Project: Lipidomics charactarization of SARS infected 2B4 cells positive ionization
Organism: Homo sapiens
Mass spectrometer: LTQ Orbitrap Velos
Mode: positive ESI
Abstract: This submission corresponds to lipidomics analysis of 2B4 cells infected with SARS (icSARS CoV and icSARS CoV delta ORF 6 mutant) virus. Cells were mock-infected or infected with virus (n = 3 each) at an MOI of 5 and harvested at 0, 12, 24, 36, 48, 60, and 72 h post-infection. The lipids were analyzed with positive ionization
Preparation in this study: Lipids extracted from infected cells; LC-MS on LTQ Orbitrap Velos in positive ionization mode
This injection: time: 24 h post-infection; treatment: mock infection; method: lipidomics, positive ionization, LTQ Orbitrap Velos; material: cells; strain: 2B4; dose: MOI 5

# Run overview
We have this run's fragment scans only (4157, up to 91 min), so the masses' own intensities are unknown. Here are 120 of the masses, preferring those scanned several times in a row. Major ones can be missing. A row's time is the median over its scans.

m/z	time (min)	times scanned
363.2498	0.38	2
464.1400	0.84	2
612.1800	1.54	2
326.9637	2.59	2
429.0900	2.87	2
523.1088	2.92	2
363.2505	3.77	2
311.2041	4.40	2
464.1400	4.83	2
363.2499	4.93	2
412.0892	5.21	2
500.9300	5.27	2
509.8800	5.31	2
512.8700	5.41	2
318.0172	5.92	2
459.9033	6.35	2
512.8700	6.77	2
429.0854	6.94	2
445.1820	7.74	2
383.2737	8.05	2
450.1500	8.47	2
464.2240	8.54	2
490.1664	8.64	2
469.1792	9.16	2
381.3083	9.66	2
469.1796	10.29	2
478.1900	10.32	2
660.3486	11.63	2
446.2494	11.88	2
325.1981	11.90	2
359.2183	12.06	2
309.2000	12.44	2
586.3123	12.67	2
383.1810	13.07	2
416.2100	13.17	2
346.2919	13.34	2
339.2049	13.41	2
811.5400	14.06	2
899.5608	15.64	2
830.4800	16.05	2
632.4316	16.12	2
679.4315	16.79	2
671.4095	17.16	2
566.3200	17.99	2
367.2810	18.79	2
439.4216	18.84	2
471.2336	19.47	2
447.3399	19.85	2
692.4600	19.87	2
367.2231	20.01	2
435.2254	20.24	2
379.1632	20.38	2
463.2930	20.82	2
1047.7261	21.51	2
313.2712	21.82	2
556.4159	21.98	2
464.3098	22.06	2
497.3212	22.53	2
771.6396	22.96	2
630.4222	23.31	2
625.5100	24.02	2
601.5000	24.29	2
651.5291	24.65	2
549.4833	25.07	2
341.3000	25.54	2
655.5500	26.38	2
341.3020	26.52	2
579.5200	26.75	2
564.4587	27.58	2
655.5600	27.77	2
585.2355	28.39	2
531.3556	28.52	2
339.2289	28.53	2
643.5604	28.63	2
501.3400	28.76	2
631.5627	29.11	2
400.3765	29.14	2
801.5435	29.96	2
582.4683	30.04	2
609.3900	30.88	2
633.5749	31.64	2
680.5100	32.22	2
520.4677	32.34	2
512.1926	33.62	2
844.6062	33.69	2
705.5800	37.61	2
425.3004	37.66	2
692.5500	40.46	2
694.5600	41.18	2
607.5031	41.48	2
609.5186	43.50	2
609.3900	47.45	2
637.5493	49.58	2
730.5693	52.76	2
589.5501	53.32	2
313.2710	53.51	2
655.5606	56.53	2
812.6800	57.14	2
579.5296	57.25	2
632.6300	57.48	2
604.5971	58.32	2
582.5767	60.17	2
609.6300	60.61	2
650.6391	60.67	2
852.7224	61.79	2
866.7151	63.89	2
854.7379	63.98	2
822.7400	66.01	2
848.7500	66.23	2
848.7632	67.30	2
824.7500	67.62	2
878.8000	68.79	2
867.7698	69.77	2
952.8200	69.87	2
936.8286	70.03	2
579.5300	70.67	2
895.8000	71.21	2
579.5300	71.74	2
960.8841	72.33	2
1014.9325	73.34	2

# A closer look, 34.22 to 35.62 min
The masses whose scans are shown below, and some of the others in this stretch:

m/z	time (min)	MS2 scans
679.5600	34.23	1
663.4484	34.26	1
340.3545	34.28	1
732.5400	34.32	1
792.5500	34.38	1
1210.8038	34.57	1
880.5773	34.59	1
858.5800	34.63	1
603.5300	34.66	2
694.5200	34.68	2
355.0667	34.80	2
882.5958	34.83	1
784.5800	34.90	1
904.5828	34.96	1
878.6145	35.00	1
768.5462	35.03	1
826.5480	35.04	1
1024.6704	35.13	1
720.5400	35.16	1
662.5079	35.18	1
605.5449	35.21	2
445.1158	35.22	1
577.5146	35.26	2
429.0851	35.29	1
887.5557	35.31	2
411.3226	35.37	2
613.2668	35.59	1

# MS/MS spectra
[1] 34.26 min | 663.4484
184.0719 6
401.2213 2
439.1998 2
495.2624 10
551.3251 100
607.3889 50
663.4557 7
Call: Likely Tris(2,4-di-tert-butylphenyl)phosphate, CC(C)(C)c1ccc(OP(=O)(Oc2ccc(C(C)(C)C)cc2C(C)(C)C)Oc2ccc(C(C)(C)C)cc2C(C)(C)C)c(C(C)(C)C)c1 or a close isomer (C42H63O4P, [M+H]+). Class: Organic phosphoric acids and derivatives.
Ranked candidates for C42H63O4P [M+H]+:
38% Tris(2,4-di-tert-butylphenyl)phosphate, CC(C)(C)c1ccc(OP(=O)(Oc2ccc(C(C)(C)C)cc2C(C)(C)C)Oc2ccc(C(C)(C)C)cc2C(C)(C)C)c(C(C)(C)C)c1
62% other
Assigned peaks:
495.2624 = C30H40O4P+ (C12H24 lost)
551.3251 = C34H48O4P+ (C8H16 lost)
607.3889 = C38H56O4P+ (C4H8 lost)
663.4557 = C42H64O4P+ precursor

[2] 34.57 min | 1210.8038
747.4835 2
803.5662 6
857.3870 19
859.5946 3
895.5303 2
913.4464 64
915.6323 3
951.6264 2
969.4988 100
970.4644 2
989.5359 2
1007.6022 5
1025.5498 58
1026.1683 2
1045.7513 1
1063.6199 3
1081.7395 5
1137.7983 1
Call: Ion formula probably C61H109N11NaO12+. This scan alone may not settle the call. Some main peaks are unassigned, so the spectrum may be mixed.

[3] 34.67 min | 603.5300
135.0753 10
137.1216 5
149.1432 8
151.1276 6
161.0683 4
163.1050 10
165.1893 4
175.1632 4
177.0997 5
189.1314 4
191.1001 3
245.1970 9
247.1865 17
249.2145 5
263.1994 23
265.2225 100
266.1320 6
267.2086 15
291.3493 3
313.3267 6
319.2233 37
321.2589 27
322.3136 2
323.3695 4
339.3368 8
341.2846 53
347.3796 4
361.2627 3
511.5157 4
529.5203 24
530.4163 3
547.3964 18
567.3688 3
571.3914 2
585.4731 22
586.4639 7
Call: Composition C39H71O4+; not identified further. This scan alone may not settle the call.

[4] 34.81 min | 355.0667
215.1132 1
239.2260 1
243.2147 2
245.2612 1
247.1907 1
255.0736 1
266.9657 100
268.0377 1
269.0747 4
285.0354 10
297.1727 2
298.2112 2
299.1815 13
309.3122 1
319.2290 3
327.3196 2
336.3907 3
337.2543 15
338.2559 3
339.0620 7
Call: Reads as siloxane background ion. This scan alone may not settle the call.

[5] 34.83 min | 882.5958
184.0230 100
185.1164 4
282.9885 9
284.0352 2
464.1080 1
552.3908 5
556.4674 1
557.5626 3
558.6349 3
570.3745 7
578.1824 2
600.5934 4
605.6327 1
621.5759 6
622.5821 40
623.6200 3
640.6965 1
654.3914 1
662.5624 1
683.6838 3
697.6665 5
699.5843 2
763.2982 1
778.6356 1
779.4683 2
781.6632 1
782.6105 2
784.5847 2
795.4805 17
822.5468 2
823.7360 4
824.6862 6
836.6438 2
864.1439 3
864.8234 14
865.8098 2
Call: Tentatively the lipid PC 44:10 (C52H84NO8P, [M+H]+). This scan alone may not settle the call.
Assigned peaks:
184.0230 = C7H6NO5+
621.5759 = C40H77O4+

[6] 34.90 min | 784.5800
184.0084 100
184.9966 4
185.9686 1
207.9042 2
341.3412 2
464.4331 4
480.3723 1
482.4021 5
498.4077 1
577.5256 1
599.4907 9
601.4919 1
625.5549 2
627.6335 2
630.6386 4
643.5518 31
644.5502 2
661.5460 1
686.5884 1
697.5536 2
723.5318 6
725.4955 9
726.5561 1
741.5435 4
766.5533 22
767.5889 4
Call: Ion formula probably C44H83NO8P+.

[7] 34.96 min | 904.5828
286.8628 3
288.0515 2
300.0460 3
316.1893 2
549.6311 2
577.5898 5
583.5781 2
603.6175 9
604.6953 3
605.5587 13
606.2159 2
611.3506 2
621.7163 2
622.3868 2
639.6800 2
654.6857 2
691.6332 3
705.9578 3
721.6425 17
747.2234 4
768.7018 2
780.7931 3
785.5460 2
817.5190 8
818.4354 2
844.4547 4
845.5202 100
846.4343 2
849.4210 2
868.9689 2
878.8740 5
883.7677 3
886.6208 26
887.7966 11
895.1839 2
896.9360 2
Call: Ion formula probably C47H87NO13P+.

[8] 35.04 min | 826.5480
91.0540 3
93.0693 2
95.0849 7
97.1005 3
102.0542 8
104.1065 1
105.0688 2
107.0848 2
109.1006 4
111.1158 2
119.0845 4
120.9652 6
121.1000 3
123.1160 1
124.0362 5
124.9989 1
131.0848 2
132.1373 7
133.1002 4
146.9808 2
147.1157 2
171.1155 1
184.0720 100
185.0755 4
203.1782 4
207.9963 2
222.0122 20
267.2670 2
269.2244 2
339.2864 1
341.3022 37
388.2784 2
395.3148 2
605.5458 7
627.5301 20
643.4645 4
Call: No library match. Formula: undetermined. By mass alone: 132.1373 C7H18NO+, 102.0542 C4H8NO2+, 95.0849 C7H11+.

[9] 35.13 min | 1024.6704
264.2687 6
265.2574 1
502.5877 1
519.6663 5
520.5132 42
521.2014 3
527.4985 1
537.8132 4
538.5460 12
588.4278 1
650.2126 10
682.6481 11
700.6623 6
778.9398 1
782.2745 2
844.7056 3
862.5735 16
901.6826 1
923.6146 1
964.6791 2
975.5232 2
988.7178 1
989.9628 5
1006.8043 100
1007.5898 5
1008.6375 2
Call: Ion formula probably C52H98NO18+. Some main peaks are unassigned, so the spectrum may be mixed.

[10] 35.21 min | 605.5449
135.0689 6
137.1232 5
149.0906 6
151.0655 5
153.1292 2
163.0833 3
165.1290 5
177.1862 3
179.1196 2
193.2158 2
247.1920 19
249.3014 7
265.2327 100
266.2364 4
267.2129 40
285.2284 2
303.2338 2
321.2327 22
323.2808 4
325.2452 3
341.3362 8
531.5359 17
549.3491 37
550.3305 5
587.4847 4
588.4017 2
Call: Composition C39H73O4+; not identified further. This scan alone may not settle the call.

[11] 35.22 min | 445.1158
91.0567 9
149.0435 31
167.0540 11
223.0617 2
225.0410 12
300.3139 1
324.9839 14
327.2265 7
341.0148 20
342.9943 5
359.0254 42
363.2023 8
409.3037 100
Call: Reads as siloxane background ion.

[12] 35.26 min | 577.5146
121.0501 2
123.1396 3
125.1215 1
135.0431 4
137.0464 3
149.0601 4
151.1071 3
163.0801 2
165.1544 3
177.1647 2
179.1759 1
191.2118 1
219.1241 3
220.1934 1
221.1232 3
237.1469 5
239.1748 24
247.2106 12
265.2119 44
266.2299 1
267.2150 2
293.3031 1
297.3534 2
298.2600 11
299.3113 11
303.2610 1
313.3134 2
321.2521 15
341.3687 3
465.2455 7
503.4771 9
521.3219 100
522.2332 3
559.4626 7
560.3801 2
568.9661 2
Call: Ion formula probably C37H69O4+. This scan alone may not settle the call.

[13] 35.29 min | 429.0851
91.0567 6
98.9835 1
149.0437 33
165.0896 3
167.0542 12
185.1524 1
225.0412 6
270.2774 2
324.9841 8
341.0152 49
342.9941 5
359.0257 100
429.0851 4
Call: Reads as siloxane background ion.

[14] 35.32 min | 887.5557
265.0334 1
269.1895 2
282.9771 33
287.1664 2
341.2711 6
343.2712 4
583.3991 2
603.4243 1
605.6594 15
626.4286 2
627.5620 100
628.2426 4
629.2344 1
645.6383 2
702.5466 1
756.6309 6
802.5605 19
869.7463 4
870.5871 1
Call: Ion C45H85NaO13P+, likely [M+Na]+ of C45H85O13P; structure open. Class: Glycerophospholipids. This scan alone may not settle the call.
Assigned peaks:
627.5620 = C40H76NaO3+

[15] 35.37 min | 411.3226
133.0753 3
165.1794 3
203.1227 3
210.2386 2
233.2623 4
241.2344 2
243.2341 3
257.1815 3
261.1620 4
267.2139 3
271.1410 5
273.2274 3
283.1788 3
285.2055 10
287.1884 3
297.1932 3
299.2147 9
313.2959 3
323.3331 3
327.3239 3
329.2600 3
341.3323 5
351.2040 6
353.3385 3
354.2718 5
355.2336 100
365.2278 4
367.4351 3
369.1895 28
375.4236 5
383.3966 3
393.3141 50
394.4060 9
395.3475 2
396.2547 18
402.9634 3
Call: Ion formula probably C28H43O2+. This scan alone may not settle the call.

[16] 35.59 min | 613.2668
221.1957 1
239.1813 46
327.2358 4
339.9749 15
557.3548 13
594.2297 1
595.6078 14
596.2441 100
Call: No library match. Formula: undetermined.

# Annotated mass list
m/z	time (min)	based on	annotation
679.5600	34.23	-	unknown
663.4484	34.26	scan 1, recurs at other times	likely Tris(2,4-di-tert-butylphenyl)phosphate or an isomer, C42H63O4P [M+H]+, usually a lab contaminant (perhaps background, or a peak's tail)
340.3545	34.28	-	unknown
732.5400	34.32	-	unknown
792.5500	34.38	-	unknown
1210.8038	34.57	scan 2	tentatively C61H109N11NaO12+ (the spectrum may be mixed)
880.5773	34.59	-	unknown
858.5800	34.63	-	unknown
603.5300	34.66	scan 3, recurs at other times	probably C39H71O4+ (perhaps background, or a peak's tail)
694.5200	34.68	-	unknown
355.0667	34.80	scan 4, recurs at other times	probably a siloxane background ion (perhaps background, or a peak's tail)
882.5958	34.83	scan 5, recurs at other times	tentatively PC 44:10, C52H84NO8P [M+H]+ (perhaps background, or a peak's tail)
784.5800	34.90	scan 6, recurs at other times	tentatively C44H83NO8P+ (perhaps background, or a peak's tail)
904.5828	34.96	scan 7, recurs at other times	tentatively C47H87NO13P+ (perhaps background, or a peak's tail)
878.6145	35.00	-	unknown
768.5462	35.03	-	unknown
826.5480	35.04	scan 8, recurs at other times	unknown (perhaps background, or a peak's tail)
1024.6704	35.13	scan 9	tentatively C52H98NO18+ (the spectrum may be mixed)
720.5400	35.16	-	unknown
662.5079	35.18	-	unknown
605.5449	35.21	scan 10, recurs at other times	probably C39H73O4+ (perhaps background, or a peak's tail)
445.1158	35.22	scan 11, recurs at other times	probably a siloxane background ion (perhaps background, or a peak's tail)
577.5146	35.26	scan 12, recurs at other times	tentatively C37H69O4+ (perhaps background, or a peak's tail)
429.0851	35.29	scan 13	probably a siloxane background ion
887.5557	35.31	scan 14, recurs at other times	probably C45H85O13P [M+Na]+ (perhaps background, or a peak's tail)
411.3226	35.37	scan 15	tentatively C28H43O2+
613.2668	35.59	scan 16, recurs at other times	unknown (perhaps background, or a peak's tail)